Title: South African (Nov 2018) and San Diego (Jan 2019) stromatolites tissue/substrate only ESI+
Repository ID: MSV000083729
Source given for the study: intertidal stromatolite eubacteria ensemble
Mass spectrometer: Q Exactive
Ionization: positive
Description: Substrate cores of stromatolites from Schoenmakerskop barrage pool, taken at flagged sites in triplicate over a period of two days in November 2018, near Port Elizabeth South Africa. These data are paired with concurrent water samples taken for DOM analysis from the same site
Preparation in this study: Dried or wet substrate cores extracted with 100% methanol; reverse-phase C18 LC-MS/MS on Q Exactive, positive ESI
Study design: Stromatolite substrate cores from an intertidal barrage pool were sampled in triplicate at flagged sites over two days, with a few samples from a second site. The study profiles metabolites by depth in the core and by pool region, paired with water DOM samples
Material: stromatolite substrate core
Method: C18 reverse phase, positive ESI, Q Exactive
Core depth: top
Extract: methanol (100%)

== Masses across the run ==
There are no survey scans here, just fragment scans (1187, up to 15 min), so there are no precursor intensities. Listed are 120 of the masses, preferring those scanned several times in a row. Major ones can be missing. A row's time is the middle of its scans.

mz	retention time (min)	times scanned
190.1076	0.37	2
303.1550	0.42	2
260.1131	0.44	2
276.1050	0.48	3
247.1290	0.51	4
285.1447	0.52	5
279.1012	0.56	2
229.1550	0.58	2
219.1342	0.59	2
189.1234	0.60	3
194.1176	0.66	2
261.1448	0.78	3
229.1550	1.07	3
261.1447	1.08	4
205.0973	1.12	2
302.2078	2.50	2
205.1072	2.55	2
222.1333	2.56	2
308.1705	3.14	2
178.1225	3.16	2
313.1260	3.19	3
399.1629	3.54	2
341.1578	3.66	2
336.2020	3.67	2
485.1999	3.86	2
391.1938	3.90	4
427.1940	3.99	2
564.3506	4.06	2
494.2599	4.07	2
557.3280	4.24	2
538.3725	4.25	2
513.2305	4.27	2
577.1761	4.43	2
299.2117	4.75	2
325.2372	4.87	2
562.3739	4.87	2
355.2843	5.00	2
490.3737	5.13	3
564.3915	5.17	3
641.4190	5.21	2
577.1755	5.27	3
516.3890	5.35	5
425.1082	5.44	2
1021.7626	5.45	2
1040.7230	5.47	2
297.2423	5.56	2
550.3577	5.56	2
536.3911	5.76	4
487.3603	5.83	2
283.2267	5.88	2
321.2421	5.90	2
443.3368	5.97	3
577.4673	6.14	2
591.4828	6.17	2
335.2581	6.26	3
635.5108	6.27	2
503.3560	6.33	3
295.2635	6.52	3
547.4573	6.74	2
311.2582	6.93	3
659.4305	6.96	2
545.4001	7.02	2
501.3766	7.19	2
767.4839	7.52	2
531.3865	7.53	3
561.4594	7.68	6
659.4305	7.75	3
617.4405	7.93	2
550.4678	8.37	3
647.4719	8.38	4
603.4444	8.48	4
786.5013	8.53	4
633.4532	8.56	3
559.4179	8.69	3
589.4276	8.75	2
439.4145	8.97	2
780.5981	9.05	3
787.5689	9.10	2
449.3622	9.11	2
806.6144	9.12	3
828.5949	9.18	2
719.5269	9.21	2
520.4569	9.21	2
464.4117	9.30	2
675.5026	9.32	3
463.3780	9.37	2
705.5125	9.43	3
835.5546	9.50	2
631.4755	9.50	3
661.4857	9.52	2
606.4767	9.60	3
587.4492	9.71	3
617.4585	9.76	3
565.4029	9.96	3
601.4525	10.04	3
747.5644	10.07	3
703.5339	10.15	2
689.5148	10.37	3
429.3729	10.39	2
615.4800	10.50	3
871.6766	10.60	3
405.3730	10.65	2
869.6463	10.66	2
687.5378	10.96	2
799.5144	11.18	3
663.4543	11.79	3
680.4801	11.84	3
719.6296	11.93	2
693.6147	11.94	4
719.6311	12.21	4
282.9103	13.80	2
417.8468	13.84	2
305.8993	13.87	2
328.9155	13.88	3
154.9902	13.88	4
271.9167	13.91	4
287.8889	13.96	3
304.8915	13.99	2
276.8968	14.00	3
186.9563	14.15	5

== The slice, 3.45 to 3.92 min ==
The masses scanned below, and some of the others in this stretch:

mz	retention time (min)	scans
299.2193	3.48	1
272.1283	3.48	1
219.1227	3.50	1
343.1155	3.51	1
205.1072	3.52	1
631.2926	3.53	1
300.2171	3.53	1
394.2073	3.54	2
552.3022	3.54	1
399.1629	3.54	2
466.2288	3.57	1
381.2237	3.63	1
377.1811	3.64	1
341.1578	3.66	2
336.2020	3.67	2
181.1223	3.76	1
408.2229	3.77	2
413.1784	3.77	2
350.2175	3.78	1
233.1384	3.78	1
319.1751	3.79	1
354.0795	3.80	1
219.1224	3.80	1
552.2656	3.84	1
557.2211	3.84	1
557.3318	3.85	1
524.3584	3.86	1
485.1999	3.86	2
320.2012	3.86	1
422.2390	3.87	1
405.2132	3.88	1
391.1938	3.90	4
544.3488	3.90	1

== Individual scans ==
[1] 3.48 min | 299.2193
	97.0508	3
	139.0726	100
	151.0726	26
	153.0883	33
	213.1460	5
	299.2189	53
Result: C13H27N6O2+; most likely C13H26N6O2 as [M+H]+. No structure assigned. Confidence 0.98. Class: Triazines.
Possible structures for C13H26N6O2 [M+H]+ (probability): 2-N,4-N-bis(butoxymethyl)-1,3,5-triazine-2,4,6-triamine, CCCCOCNc1nc(N)nc(NCOCCCC)n1: 42%; 2-N,2-N-bis(butoxymethyl)-1,3,5-triazine-2,4,6-triamine, CCCCOCN(COCCCC)c1nc(N)nc(N)n1: 22%; something else: 36%
Peak formulas, by exact mass: m/z 299.2189 precursor; m/z 213.1460 C8H17N6O+

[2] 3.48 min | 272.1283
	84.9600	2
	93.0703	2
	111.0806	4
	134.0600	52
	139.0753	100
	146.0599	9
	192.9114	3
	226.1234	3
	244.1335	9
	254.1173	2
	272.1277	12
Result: The ion is C16H18NO3+. Confidence 0.98.
Peak formulas, by exact mass: m/z 272.1277 precursor; m/z 244.1335 C15H18NO2+; m/z 146.0599 C9H8NO+; m/z 139.0753 C8H11O2+; m/z 134.0600 C8H8NO+

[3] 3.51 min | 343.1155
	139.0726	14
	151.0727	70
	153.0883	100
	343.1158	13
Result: The ion is C14H24KO7+. This ion alone may not settle the call. Much of the strong signal is not assigned to this ion.

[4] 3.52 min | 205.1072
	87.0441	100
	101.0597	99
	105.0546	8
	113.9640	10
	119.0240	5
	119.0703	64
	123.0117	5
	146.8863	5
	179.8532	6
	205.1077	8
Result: C9H17O5+; most likely C9H16O5 as [M+H]+. No structure assigned. Confidence 0.99.
Peak formulas, by exact mass: m/z 205.1077 precursor; m/z 119.0703 C5H11O3+; m/z 105.0546 C4H9O3+; m/z 101.0597 C5H9O2+; m/z 87.0441 C4H7O2+

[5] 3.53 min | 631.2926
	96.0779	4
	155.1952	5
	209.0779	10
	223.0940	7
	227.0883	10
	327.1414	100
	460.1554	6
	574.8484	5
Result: Tentative composition C28H48NaO14+. Confidence 0.51.
Peak formulas, by exact mass: m/z 327.1414 C14H24NaO7+; m/z 227.0883 C9H16NaO5+; m/z 223.0940 C10H16NaO4+; m/z 209.0779 C9H14NaO4+

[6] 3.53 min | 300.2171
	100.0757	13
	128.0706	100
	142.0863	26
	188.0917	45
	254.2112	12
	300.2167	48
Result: C16H30NO4+; most likely C16H29NO4 as [M+H]+. No structure assigned. Confidence 0.99. Class: Carboxylic acids and derivatives.
Possible structures for C16H29NO4 [M+H]+ (probability): 4-(2-ethylhexoxy)-4-oxo-2-pyrrolidin-1-ylbutanoic acid, CCCCC(CC)COC(=O)CC(C(=O)O)N1CCCC1: 22%; CCCCC(CC)COC(=O)CCN1CCCC1C(=O)O (in silico): 8%; something else: 70%
Peak formulas, by exact mass: m/z 300.2167 precursor; m/z 254.2112 C15H28NO2+; m/z 188.0917 C8H14NO4+; m/z 142.0863 C7H12NO2+; m/z 128.0706 C6H10NO2+; m/z 100.0757 C5H10NO+

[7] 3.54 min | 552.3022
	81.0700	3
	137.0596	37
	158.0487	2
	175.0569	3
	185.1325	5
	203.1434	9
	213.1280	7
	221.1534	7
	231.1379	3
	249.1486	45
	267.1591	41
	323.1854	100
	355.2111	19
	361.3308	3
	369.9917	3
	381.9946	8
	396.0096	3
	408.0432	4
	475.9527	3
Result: C25H46NO12+; most likely C25H42O12 as [M+NH4]+. No structure assigned. Confidence 0.96.
Peak formulas, by exact mass: m/z 355.2111 C19H31O6+; m/z 267.1591 C15H23O4+; m/z 249.1486 C15H21O3+; m/z 221.1534 C14H21O2+; m/z 213.1280 C15H17O+; m/z 203.1434 C14H19O+; m/z 185.1325 C14H17+; m/z 137.0596 C8H9O2+

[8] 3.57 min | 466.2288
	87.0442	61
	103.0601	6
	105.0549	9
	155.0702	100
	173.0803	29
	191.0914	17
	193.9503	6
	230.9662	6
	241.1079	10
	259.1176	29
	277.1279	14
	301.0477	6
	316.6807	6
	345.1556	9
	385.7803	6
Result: Likely CC(O)CC(=O)OC(C)CC(=O)OC(C)CC(=O)OC(C)CC(=O)OC(C)CC(=O)O (C20H32O11, [M+NH4]+). Confidence 0.73. Class: Carboxylic acids and derivatives.
Possible structures for C20H32O11 [M+NH4]+ (probability): CC(O)CC(=O)OC(C)CC(=O)OC(C)CC(=O)OC(C)CC(=O)OC(C)CC(=O)O: 73%; something else: 27%
Peak formulas, by exact mass: m/z 345.1556 C16H25O8+; m/z 277.1279 C12H21O7+; m/z 259.1176 C12H19O6+; m/z 241.1079 C12H17O5+; m/z 191.0914 C8H15O5+; m/z 173.0803 C8H13O4+; m/z 155.0702 C8H11O3+; m/z 105.0549 C4H9O3+; m/z 87.0442 C4H7O2+

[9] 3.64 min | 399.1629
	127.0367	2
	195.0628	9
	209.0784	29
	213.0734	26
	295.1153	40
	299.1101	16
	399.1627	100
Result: C17H28NaO9+; most likely C17H28O9 as [M+Na]+. No structure assigned. Confidence 0.99. Class: Carboxylic acids and derivatives.
Possible structures for C17H28O9 [M+Na]+ (probability): COC(=O)CC(C)OC(=O)CC(C)OC(=O)CC(C)OC(=O)CC(C)O (in silico): 20%; something else: 80%
Peak formulas, by exact mass: m/z 399.1627 precursor; m/z 299.1101 C12H20NaO7+; m/z 295.1153 C13H20NaO6+; m/z 213.0734 C8H14NaO5+; m/z 209.0784 C9H14NaO4+; m/z 195.0628 C8H12NaO4+; m/z 127.0367 C4H8NaO3+

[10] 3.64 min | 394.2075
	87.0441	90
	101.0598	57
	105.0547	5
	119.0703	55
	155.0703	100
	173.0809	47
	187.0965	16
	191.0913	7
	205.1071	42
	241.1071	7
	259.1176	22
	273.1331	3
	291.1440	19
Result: Appears at about the same time as scan 9, and the two masses fit one molecule, C17H28O9, as [M+Na]+ there and [M+NH4]+ here. So this ion is probably C17H32NO9+.
Peak formulas, by exact mass: m/z 291.1440 C13H23O7+; m/z 259.1176 C12H19O6+; m/z 205.1071 C9H17O5+; m/z 191.0913 C8H15O5+; m/z 187.0965 C9H15O4+; m/z 173.0809 C8H13O4+; m/z 155.0703 C8H11O3+; m/z 119.0703 C5H11O3+; m/z 105.0547 C4H9O3+; m/z 101.0598 C5H9O2+; m/z 87.0441 C4H7O2+

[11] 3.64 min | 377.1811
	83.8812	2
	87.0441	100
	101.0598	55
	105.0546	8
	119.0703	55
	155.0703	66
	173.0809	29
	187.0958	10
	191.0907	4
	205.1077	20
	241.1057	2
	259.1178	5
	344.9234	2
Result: The ion is C17H29O9+. Confidence 1.00. Class: Carboxylic acids and derivatives.
Peak formulas, by exact mass: m/z 259.1178 C12H19O6+; m/z 205.1077 C9H17O5+; m/z 187.0958 C9H15O4+; m/z 173.0809 C8H13O4+; m/z 155.0703 C8H11O3+; m/z 119.0703 C5H11O3+; m/z 105.0546 C4H9O3+; m/z 101.0598 C5H9O2+; m/z 87.0441 C4H7O2+

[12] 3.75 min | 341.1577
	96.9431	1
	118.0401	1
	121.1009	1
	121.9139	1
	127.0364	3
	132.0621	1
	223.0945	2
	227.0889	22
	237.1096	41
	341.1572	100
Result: The ion is C15H26NaO7+. Confidence 0.95.
Peak formulas, by exact mass: m/z 341.1572 precursor; m/z 237.1096 C11H18NaO4+; m/z 227.0889 C9H16NaO5+; m/z 223.0945 C10H16NaO4+; m/z 127.0364 C4H8NaO3+

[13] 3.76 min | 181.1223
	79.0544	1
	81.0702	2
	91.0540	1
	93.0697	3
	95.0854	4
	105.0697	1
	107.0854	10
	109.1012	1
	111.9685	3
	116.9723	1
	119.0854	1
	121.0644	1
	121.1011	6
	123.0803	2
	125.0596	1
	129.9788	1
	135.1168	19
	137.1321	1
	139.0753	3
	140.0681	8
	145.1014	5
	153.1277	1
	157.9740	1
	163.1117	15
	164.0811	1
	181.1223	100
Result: [M+H]+, C11H16O2, C1(=O)C=C2C(C)(C)CCCC2(C)O1, Dihydroactinidiolide [level 2]. Class: Organoheterocyclic compounds > Benzofurans.
Peak formulas, by exact mass: m/z 181.1223 precursor; m/z 163.1117 C11H15O+; m/z 153.1277 C10H17O+; m/z 145.1014 C11H13+; m/z 139.0753 C8H11O2+; m/z 137.1321 C10H17+; m/z 135.1168 C10H15+; m/z 125.0596 C7H9O2+; m/z 123.0803 C8H11O+; m/z 121.1011 C9H13+; m/z 121.0644 C8H9O+; m/z 119.0854 C9H11+; m/z 109.1012 C8H13+; m/z 107.0854 C8H11+; m/z 105.0697 C8H9+; m/z 95.0854 C7H11+; m/z 93.0697 C7H9+; m/z 91.0540 C7H7+; m/z 81.0702 C6H9+; m/z 79.0544 C6H7+

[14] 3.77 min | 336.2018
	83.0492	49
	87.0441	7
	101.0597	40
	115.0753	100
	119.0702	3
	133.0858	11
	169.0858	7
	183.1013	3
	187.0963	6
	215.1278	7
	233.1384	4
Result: The ion is C15H30NO7+. Confidence 1.00.
Peak formulas, by exact mass: m/z 233.1384 C11H21O5+; m/z 215.1278 C11H19O4+; m/z 187.0963 C9H15O4+; m/z 169.0858 C9H13O3+; m/z 133.0858 C6H13O3+; m/z 115.0753 C6H11O2+; m/z 101.0597 C5H9O2+; m/z 87.0441 C4H7O2+; m/z 83.0492 C5H7O+

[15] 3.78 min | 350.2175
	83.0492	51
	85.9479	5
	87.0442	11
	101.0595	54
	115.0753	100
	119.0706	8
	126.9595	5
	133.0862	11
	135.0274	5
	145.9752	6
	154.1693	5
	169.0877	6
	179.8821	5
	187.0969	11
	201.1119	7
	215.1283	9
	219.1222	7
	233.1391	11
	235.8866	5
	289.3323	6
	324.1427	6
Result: C16H32NO7+; most likely C16H28O7 as [M+NH4]+. No structure assigned. Confidence 0.96.
Peak formulas, by exact mass: m/z 233.1391 C11H21O5+; m/z 219.1222 C10H19O5+; m/z 215.1283 C11H19O4+; m/z 201.1119 C10H17O4+; m/z 187.0969 C9H15O4+; m/z 133.0862 C6H13O3+; m/z 119.0706 C5H11O3+; m/z 115.0753 C6H11O2+; m/z 101.0595 C5H9O2+; m/z 87.0442 C4H7O2+; m/z 83.0492 C5H7O+

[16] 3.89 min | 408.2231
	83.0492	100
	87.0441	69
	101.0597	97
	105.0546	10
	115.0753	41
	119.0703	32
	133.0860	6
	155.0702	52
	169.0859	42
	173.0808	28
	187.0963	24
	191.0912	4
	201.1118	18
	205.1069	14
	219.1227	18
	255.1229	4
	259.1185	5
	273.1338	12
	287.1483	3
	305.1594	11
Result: C18H34NO9+; most likely C18H30O9 as [M+NH4]+. No structure assigned. Confidence 1.00. Class: Carboxylic acids and derivatives.
Peak formulas, by exact mass: m/z 305.1594 C14H25O7+; m/z 273.1338 C13H21O6+; m/z 259.1185 C12H19O6+; m/z 219.1227 C10H19O5+; m/z 205.1069 C9H17O5+; m/z 201.1118 C10H17O4+; m/z 191.0912 C8H15O5+; m/z 187.0963 C9H15O4+; m/z 173.0808 C8H13O4+; m/z 169.0859 C9H13O3+; m/z 155.0702 C8H11O3+; m/z 133.0860 C6H13O3+; m/z 119.0703 C5H11O3+; m/z 115.0753 C6H11O2+; m/z 105.0546 C4H9O3+; m/z 101.0597 C5H9O2+; m/z 87.0441 C4H7O2+; m/z 83.0492 C5H7O+

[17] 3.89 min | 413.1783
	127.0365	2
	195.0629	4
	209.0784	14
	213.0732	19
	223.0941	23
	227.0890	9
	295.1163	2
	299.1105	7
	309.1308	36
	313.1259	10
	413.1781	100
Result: Appears at about the same time as scan 16, and together they fit one molecule, C18H30O9, as [M+NH4]+ there and [M+Na]+ here. So this ion is probably C18H30NaO9+.
Possible structures for C18H30O9 [M+Na]+ (probability): CCOC(=O)CC(C)OC(=O)CC(C)OC(=O)CC(C)OC(=O)CC(C)O (in silico): 19%; something else: 81%
Peak formulas, by exact mass: m/z 413.1781 precursor; m/z 313.1259 C13H22NaO7+; m/z 309.1308 C14H22NaO6+; m/z 299.1105 C12H20NaO7+; m/z 227.0890 C9H16NaO5+; m/z 223.0941 C10H16NaO4+; m/z 213.0732 C8H14NaO5+; m/z 209.0784 C9H14NaO4+; m/z 195.0629 C8H12NaO4+; m/z 127.0365 C4H8NaO3+

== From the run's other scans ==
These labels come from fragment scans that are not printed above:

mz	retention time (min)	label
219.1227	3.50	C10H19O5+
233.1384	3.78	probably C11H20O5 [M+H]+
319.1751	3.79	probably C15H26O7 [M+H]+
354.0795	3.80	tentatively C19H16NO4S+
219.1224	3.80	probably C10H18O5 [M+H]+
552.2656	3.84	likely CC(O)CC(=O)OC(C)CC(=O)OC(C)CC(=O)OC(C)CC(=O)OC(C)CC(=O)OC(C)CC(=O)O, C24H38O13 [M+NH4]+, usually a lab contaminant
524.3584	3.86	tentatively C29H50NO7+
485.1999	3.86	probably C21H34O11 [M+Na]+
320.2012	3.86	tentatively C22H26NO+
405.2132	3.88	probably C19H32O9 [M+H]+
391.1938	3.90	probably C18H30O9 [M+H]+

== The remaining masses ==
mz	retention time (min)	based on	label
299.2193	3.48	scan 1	probably C13H26N6O2 [M+H]+
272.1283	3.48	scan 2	C16H18NO3+
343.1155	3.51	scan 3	probably C14H24KO7+ (the spectrum may be mixed)
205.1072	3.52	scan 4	probably C9H16O5 [M+H]+
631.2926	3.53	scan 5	tentatively C28H48NaO14+
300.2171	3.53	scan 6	probably C16H29NO4 [M+H]+
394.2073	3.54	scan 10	probably C17H28O9 [M+NH4]+
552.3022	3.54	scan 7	probably C25H42O12 [M+NH4]+
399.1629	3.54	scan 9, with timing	probably [M+Na]+ of the molecule that gives 394.2073 (C17H28O9)
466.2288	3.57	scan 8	likely CC(O)CC(=O)OC(C)CC(=O)OC(C)CC(=O)OC(C)CC(=O)OC(C)CC(=O)O, C20H32O11 [M+NH4]+
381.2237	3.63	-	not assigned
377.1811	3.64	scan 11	C17H29O9+
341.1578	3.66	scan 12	C15H26NaO7+
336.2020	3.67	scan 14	C15H30NO7+
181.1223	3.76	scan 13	putatively Dihydroactinidiolide, C11H16O2 [M+H]+
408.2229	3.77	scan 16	probably C18H30O9 [M+NH4]+
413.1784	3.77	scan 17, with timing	probably [M+Na]+ of the molecule that gives 408.2229 (C18H30O9)
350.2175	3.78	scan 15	probably C16H28O7 [M+NH4]+
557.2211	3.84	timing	probably [M+Na]+ of the molecule that gives 552.2656 (C24H38O13), usually a lab contaminant
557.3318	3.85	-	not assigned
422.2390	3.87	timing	probably [M+NH4]+ of the molecule that gives 405.2132 (C19H32O9)
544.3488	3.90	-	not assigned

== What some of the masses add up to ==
- At 3.54 min, 2 masses probably come from one molecule, C17H28O9: 394.2073 [M+NH4]+ and 399.1629 [M+Na]+.
- At 3.77 min, 2 masses probably come from one molecule, C18H30O9: 408.2229 [M+NH4]+ and 413.1784 [M+Na]+.
- At 3.84 min, 2 masses probably come from one molecule, likely CC(O)CC(=O)OC(C)CC(=O)OC(C)CC(=O)OC(C)CC(=O)OC(C)CC(=O)OC(C)CC(=O)O (C24H38O13), usually a lab contaminant: 552.2656 [M+NH4]+ and 557.2211 [M+Na]+.
- At 3.88 min, 2 masses probably come from one molecule, C19H32O9: 405.2132 [M+H]+ and 422.2390 [M+NH4]+.